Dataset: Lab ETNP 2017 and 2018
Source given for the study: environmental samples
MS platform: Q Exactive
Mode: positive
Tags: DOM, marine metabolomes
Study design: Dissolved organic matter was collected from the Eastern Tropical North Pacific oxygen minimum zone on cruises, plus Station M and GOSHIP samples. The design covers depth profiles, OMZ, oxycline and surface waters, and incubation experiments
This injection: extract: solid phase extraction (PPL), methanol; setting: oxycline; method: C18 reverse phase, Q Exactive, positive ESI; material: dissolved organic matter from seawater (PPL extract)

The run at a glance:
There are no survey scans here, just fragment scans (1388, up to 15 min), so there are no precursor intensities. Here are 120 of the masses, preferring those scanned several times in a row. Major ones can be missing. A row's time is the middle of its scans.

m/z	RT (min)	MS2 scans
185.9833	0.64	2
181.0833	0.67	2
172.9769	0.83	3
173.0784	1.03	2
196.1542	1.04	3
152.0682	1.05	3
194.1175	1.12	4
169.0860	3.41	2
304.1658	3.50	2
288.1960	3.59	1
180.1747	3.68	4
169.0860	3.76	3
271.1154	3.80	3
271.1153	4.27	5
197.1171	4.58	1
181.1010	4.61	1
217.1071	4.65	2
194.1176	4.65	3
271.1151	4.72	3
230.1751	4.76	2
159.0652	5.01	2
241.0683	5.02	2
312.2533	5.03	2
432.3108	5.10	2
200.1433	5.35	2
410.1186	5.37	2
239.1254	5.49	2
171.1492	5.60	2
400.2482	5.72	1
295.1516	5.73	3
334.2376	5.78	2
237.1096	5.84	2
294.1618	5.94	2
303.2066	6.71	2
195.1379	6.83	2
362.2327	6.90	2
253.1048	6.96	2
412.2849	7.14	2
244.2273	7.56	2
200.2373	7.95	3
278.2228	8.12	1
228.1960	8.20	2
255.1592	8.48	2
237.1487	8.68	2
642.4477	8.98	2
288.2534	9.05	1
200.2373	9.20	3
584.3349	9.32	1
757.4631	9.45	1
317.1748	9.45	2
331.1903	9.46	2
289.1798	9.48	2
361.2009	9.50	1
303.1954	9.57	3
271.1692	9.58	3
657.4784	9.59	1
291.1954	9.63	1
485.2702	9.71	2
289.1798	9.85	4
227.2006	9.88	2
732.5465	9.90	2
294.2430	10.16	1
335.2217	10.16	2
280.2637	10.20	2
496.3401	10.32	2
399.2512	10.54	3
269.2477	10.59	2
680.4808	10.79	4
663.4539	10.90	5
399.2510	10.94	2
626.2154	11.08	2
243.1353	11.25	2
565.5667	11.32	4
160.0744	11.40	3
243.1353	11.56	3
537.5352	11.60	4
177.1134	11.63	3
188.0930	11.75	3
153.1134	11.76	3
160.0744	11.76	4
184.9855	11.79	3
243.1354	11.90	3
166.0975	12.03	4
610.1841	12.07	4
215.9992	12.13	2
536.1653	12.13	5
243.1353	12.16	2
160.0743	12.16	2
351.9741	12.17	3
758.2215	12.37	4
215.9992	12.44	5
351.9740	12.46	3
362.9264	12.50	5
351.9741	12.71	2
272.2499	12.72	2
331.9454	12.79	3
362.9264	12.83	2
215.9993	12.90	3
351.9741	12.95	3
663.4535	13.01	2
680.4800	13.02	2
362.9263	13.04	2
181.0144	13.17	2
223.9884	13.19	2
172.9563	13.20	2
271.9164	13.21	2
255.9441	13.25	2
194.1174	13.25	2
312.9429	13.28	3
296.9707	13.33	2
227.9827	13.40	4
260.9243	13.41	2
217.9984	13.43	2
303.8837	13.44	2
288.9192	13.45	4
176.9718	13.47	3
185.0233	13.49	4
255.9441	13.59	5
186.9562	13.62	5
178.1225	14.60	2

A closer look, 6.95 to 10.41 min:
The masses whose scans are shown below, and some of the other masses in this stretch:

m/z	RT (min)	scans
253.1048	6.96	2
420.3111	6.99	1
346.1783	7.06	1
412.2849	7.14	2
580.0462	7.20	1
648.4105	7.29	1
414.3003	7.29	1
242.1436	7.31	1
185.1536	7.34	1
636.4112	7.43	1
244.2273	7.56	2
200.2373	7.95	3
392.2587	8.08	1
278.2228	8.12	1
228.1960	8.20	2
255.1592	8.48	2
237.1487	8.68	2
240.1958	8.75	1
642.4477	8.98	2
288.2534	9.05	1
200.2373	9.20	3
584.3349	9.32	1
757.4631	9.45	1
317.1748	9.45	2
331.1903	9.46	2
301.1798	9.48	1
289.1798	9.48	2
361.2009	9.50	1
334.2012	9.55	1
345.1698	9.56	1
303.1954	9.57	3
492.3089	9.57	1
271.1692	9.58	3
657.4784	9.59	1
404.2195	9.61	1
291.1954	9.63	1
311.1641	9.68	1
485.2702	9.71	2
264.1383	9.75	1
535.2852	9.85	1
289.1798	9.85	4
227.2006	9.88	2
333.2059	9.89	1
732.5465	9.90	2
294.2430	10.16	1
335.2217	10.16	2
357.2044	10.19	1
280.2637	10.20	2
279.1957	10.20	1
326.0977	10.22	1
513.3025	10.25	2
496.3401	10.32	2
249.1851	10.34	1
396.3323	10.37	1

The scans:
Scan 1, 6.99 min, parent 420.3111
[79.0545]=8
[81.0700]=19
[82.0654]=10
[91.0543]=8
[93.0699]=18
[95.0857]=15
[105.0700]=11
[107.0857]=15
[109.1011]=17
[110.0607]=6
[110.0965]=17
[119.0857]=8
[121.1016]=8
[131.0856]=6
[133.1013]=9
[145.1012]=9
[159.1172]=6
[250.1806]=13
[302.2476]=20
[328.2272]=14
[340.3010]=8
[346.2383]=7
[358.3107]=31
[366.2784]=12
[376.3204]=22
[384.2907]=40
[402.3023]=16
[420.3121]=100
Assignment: Composition C25H42NO4+; not identified further.
Assigned peaks: 79.0545 C6H7+; 81.0700 C6H9+; 82.0654 C5H8N+; 91.0543 C7H7+; 93.0699 C7H9+; 95.0857 C7H11+; 105.0700 C8H9+; 107.0857 C8H11+; 109.1011 C8H13+; 110.0607 C6H8NO+; 110.0965 C7H12N+; 119.0857 C9H11+; 121.1016 C9H13+; 131.0856 C10H11+; 133.1013 C10H13+; 145.1012 C11H13+; 159.1172 C12H15+; 250.1806 C15H24NO2+; 302.2476 C20H32NO+; 340.3010 C24H38N+; 346.2383 C21H32NO3+; 358.3107 C24H40NO+; 366.2784 C25H36NO+; 376.3204 C24H42NO2+; 384.2907 C25H38NO2+; 420.3121 precursor

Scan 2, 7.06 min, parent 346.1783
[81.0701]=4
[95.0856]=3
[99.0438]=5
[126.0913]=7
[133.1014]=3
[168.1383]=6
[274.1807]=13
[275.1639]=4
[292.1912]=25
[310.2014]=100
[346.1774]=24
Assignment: Ion formula probably C17H29ClNO4+.
Assigned peaks: 99.0438 C5H7O2+; 126.0913 C7H12NO+; 168.1383 C10H18NO+; 274.1807 C17H24NO2+; 292.1912 C17H26NO3+; 310.2014 C17H28NO4+; 346.1774 precursor

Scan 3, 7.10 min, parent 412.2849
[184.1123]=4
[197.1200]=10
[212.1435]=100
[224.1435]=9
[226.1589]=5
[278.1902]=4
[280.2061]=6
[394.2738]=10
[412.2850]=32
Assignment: Composition C26H38NO3+; not identified further.
Assigned peaks: 184.1123 C13H14N+; 197.1200 C14H15N+•; 212.1435 C15H18N+; 224.1435 C16H18N+; 226.1589 C16H20N+; 278.1902 C20H24N+; 280.2061 C20H26N+; 394.2738 C26H36NO2+; 412.2850 precursor

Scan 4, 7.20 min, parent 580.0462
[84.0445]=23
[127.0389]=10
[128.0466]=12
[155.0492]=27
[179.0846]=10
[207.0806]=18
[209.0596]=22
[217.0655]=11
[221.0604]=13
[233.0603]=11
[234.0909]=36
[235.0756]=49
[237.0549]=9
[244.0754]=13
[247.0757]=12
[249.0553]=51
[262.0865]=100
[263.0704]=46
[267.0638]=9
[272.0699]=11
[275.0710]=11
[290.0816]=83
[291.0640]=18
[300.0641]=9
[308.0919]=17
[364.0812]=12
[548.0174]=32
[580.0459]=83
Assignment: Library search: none. No formula scored well. Fragments with one fitting formula: 127.0389 C6H7O3+, 84.0445 C4H6NO+. Often a marker: 84.0445 (glutamate or glutamine fragment); isomers are possible.

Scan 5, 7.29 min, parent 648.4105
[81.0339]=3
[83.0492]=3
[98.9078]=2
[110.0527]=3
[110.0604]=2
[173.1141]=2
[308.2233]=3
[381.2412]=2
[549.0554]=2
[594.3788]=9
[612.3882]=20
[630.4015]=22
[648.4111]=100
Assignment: Ion formula probably C36H58NO9+.
Candidates for C36H57NO9 [M+H]+, with the chance of each: COC1C(O)CCC(CC(C)C2CCCC=CCC(C)=CCC3OC(O)(C(=O)C(=O)N4CCCCC4C(=O)O2)C(C)CC3C)C1O: 0.24; other: 0.76
Assigned peaks: 81.0339 C5H5O+; 83.0492 C5H7O+; 110.0604 C6H8NO+; 308.2233 C18H30NO3+; 381.2412 C25H33O3+; 594.3788 C36H52NO6+; 612.3882 C36H54NO7+; 630.4015 C36H56NO8+; 648.4111 precursor

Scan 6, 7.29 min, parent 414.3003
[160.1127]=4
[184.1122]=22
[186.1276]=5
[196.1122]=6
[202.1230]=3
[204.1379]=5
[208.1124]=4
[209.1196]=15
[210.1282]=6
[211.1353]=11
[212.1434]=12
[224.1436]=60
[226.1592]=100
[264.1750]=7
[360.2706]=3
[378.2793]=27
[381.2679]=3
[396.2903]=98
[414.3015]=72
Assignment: Composition C26H40NO3+; not identified further.
Assigned peaks: 160.1127 C11H14N+; 184.1122 C13H14N+; 186.1276 C13H16N+; 196.1122 C14H14N+; 204.1379 C13H18NO+; 208.1124 C15H14N+; 209.1196 C15H15N+•; 210.1282 C15H16N+; 211.1353 C15H17N+•; 212.1434 C15H18N+; 224.1436 C16H18N+; 226.1592 C16H20N+; 378.2793 C26H36NO+; 396.2903 C26H38NO2+; 414.3015 precursor

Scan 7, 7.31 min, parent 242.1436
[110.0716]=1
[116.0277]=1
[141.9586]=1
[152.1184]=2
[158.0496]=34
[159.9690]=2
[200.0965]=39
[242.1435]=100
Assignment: [M+H]+, C10H19N5S, CSc1nc(NC(C)C)nc(NC(C)C)n1, Prometryn [level 2].
Assigned peaks: 110.0716 C5H8N3+; 116.0277 C3H6N3S+; 152.1184 C8H14N3+; 200.0965 C7H14N5S+; 242.1435 precursor

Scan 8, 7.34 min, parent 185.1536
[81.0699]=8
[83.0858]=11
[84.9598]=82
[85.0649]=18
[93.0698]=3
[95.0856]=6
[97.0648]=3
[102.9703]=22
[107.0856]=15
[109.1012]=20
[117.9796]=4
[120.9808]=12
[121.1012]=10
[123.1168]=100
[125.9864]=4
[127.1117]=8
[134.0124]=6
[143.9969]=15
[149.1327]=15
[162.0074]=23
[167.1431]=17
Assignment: C11H21O2+; most likely C11H20O2 as [M+H]+. No structure assigned.
Candidates for C11H20O2 [M+H]+, with the chance of each: delta-Undecalactone, CCCCCCC1CCCC(=O)O1: 0.06; 1-(2-hydroxy-2,6,6-trimethylcyclohexyl)ethanone, CC(=O)C1C(C)(C)CCCC1(C)O: 0.05; other: 0.89
Assigned peaks: 81.0699 C6H9+; 83.0858 C6H11+; 85.0649 C5H9O+; 95.0856 C7H11+; 107.0856 C8H11+; 109.1012 C8H13+; 121.1012 C9H13+; 123.1168 C9H15+; 127.1117 C8H15O+; 149.1327 C11H17+; 167.1431 C11H19O+

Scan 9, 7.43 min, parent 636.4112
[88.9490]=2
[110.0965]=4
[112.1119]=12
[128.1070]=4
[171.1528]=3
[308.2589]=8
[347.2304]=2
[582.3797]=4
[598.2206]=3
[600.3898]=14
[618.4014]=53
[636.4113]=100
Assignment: Best formula C35H57NO9 as [M+H]+; not identified further.
Assigned peaks: 110.0965 C7H12N+; 112.1119 C7H14N+; 128.1070 C7H14NO+; 308.2589 C19H34NO2+; 582.3797 C35H52NO6+; 600.3898 C35H54NO7+; 618.4014 C35H56NO8+; 636.4113 precursor

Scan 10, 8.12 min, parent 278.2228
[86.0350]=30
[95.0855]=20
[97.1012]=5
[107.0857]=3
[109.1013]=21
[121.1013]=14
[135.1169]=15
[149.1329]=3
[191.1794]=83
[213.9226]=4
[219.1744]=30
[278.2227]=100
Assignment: Ion formula probably C16H28N3O+.
Assigned peaks: 95.0855 C7H11+; 97.1012 C7H13+; 109.1013 C8H13+; 121.1013 C9H13+; 135.1169 C10H15+; 191.1794 C14H23+; 219.1744 C15H23O+; 278.2227 precursor

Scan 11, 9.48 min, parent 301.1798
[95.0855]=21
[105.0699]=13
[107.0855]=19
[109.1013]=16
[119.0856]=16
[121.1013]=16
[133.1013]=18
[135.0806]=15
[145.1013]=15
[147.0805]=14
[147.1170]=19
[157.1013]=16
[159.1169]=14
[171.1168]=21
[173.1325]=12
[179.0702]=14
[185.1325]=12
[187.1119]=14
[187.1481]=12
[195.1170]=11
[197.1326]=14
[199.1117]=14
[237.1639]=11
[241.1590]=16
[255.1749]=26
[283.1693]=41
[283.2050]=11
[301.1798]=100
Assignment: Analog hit: 7-hydroxy-1,4a-dimethyl-9-oxo-7-propan-2-yl-2,3,4,4b,5,6,10,10a-octahydrophenanthrene-1-carboxylic acid | CC(C)C1(O)C=C2C(=O)CC3C(C)(C(=O)O)CCCC3(C)C2CC1 | [M+H-H2O]+ | delta -16.0313 | -CH4. That gives C19H25O3+. The scaffold is a hypothesis.
Assigned peaks: 95.0855 C7H11+; 105.0699 C8H9+; 107.0855 C8H11+; 109.1013 C8H13+; 119.0856 C9H11+; 121.1013 C9H13+; 133.1013 C10H13+; 145.1013 C11H13+; 147.0805 C10H11O+; 147.1170 C11H15+; 157.1013 C12H13+; 159.1169 C12H15+; 171.1168 C13H15+; 173.1325 C13H17+; 185.1325 C14H17+; 187.1119 C13H15O+; 187.1481 C14H19+; 195.1170 C15H15+; 197.1326 C15H17+; 199.1117 C14H15O+; 237.1639 C18H21+; 255.1749 C18H23O+; 283.1693 C19H23O2+; 301.1798 precursor

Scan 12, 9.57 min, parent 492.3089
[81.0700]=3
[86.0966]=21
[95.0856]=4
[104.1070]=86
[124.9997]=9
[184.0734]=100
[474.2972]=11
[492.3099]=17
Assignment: lysophosphatidylcholine; LPC 16:2; C24H46NO7P; [M+H]+.
Assigned peaks: 86.0966 C5H12N+; 104.1070 C5H14NO+; 124.9997 C2H6O4P+; 184.0734 C5H15NO4P+; 474.2972 C24H45NO6P+; 492.3099 precursor

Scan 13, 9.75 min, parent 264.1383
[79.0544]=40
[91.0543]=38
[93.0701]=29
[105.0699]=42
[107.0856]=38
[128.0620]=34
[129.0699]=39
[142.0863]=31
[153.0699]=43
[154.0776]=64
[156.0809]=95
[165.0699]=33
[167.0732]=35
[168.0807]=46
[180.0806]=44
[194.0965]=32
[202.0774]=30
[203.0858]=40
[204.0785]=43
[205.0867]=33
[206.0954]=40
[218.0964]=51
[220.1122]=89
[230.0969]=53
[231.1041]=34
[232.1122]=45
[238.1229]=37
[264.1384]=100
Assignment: Level 4: C18H18NO+.
Assigned peaks: 79.0544 C6H7+; 91.0543 C7H7+; 93.0701 C7H9+; 105.0699 C8H9+; 107.0856 C8H11+; 128.0620 C10H8+•; 129.0699 C10H9+; 153.0699 C12H9+; 154.0776 C12H10+•; 156.0809 C11H10N+; 165.0699 C13H9+; 167.0732 C12H9N+•; 168.0807 C12H10N+; 180.0806 C13H10N+; 194.0965 C14H12N+; 202.0774 C16H10+•; 203.0858 C16H11+; 218.0964 C16H12N+; 220.1122 C16H14N+; 230.0969 C17H12N+; 231.1041 C17H13N+•; 232.1122 C17H14N+; 238.1229 C16H16NO+; 264.1384 precursor

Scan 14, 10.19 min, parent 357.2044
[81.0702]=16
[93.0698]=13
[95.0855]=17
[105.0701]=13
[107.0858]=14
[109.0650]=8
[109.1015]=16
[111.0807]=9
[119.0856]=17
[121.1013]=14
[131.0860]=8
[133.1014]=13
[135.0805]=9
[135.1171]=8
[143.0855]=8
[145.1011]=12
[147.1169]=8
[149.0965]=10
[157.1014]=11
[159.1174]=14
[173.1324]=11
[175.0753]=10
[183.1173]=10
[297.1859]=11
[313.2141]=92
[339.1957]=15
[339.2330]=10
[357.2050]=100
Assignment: Ion formula probably C20H30NaO4+.
Assigned peaks: 81.0702 C6H9+; 93.0698 C7H9+; 95.0855 C7H11+; 105.0701 C8H9+; 107.0858 C8H11+; 109.0650 C7H9O+; 109.1015 C8H13+; 111.0807 C7H11O+; 119.0856 C9H11+; 121.1013 C9H13+; 131.0860 C10H11+; 133.1014 C10H13+; 135.0805 C9H11O+; 135.1171 C10H15+; 143.0855 C11H11+; 145.1011 C11H13+; 147.1169 C11H15+; 149.0965 C10H13O+; 157.1014 C12H13+; 159.1174 C12H15+; 173.1324 C13H17+; 175.0753 C11H11O2+; 183.1173 C14H15+; 297.1859 C20H25O2+; 313.2141 C19H30NaO2+; 357.2050 precursor

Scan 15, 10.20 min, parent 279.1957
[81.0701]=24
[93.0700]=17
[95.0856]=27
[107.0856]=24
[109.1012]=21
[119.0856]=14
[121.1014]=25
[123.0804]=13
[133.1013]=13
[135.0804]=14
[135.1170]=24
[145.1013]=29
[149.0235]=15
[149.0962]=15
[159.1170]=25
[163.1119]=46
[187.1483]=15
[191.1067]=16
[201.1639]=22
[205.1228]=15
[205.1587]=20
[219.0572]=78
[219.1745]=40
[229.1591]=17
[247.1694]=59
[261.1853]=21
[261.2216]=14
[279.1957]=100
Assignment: Composition C17H27O3+; not identified further.
Assigned peaks: 81.0701 C6H9+; 93.0700 C7H9+; 95.0856 C7H11+; 107.0856 C8H11+; 109.1012 C8H13+; 119.0856 C9H11+; 121.1014 C9H13+; 123.0804 C8H11O+; 133.1013 C10H13+; 135.0804 C9H11O+; 135.1170 C10H15+; 145.1013 C11H13+; 149.0962 C10H13O+; 159.1170 C12H15+; 163.1119 C11H15O+; 187.1483 C14H19+; 191.1067 C12H15O2+; 201.1639 C15H21+; 205.1228 C13H17O2+; 205.1587 C14H21O+; 219.1745 C15H23O+; 229.1591 C16H21O+; 247.1694 C16H23O2+; 261.1853 C17H25O2+; 279.1957 precursor

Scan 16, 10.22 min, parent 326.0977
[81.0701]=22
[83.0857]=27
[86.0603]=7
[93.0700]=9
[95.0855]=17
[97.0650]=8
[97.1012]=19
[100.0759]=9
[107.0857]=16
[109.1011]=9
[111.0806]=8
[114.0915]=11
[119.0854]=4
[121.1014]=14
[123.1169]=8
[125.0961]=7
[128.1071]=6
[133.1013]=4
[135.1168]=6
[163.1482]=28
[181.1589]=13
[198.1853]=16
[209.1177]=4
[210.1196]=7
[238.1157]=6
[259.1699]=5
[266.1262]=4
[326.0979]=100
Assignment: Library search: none. Tentative formulas, best first: C16H21ClNO2S+, score 0.38. Fragments with one fitting formula: 133.1013 C10H13+, 128.1071 C7H14NO+, 125.0961 C8H13O+, 123.1169 C9H15+, 121.1014 C9H13+, 119.0854 C9H11+, 114.0915 C6H12NO+, 111.0806 C7H11O+, 109.1011 C8H13+, 107.0857 C8H11+, 100.0759 C5H10NO+, 97.1012 C7H13+, 97.0650 C6H9O+, 95.0855 C7H11+, 93.0700 C7H9+, 86.0603 C4H8NO+, 83.0857 C6H11+, 81.0701 C6H9+.

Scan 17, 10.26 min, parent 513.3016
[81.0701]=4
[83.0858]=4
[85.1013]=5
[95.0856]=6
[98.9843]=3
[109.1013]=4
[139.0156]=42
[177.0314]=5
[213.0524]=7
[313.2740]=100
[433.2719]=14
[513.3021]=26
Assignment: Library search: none. Tentative formulas, best first: C29H46NaO4S+, score 0.10. Fragments with one fitting formula: 95.0856 C7H11+, 85.1013 C6H13+.

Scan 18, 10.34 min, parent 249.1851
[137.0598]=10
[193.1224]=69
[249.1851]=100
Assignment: [M+H]+ of C16H24O2, probably 3',5'-Bis(tert-butyl)-4'-hydroxyacetophenone, CC(=O)c1cc(C(C)(C)C)c(O)c(C(C)(C)C)c1.
Candidates for C16H24O2 [M+H]+, with the chance of each: 3',5'-Bis(tert-butyl)-4'-hydroxyacetophenone, CC(=O)c1cc(C(C)(C)C)c(O)c(C(C)(C)C)c1: 0.86; 1-(3,5-dibutyl-4-hydroxyphenyl)ethanone, CCCCc1cc(C(C)=O)cc(CCCC)c1O: 0.04; other: 0.10
Assigned peaks: 137.0598 C8H9O2+; 193.1224 C12H17O2+ (piece *c1cc(C(C)=O)cc(C(C)(C)C)c1O); 249.1851 precursor

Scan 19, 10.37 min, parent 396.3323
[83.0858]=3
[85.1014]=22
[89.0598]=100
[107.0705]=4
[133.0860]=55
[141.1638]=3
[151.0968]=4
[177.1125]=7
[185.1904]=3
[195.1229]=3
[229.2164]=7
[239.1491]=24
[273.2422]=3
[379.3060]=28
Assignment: Tentatively 2-[2-[2-[2-(2-decoxyethoxy)ethoxy]ethoxy]ethoxy]ethanol, CCCCCCCCCCOCCOCCOCCOCCOCCO or a related isomer (C20H42O6, [M+NH4]+). Likely class: Organooxygen compounds.
Assigned peaks: 85.1014 C6H13+; 89.0598 C4H9O2+; 133.0860 C6H13O3+; 151.0968 C6H15O4+; 177.1125 C8H17O4+; 239.1491 C10H23O6+; 379.3060 C20H43O6+

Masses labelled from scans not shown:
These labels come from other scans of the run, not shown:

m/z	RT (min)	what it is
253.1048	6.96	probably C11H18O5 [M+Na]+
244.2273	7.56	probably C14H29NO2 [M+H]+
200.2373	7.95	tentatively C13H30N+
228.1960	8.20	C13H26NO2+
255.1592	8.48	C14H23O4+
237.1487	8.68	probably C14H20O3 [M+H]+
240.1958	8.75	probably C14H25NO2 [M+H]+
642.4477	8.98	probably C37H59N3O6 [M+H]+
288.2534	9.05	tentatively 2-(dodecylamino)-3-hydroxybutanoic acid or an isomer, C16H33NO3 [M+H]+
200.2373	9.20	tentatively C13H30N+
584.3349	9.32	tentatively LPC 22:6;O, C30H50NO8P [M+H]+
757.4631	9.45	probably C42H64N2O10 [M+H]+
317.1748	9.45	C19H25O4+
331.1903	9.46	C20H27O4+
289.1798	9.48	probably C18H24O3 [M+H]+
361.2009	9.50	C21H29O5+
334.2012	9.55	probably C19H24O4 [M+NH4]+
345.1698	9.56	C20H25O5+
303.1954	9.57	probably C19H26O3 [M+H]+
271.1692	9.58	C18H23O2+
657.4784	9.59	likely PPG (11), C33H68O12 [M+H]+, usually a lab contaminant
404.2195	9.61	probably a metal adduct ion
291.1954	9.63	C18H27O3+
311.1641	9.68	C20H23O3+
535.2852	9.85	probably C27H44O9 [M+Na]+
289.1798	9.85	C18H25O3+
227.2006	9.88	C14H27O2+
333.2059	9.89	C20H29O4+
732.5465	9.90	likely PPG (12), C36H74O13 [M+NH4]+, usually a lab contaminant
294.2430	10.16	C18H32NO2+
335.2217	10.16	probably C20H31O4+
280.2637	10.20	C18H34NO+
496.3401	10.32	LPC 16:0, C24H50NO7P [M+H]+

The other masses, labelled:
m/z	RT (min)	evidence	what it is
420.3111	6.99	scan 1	C25H42NO4+
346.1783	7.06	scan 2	tentatively C17H29ClNO4+
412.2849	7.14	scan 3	C26H38NO3+
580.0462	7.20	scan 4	no label
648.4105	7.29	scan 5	tentatively C36H58NO9+
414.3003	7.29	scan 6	C26H40NO3+
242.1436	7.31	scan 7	putatively Prometryn, C10H19N5S [M+H]+
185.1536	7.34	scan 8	probably C11H20O2 [M+H]+
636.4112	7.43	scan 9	probably C35H57NO9 [M+H]+
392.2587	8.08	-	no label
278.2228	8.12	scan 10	tentatively C16H28N3O+
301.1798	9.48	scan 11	C19H25O3+
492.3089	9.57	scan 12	LPC 16:2, C24H46NO7P [M+H]+
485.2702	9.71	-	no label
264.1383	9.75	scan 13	C18H18NO+
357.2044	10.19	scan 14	tentatively C20H30NaO4+
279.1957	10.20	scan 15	C17H27O3+
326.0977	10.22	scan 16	no label
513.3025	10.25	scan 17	no label
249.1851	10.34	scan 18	likely 3',5'-Bis(tert-butyl)-4'-hydroxyacetophenone, C16H24O2 [M+H]+, usually a lab contaminant
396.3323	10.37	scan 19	tentatively 2-[2-[2-[2-(2-decoxyethoxy)ethoxy]ethoxy]ethoxy]ethanol or an isomer, C20H42O6 [M+NH4]+, usually a lab contaminant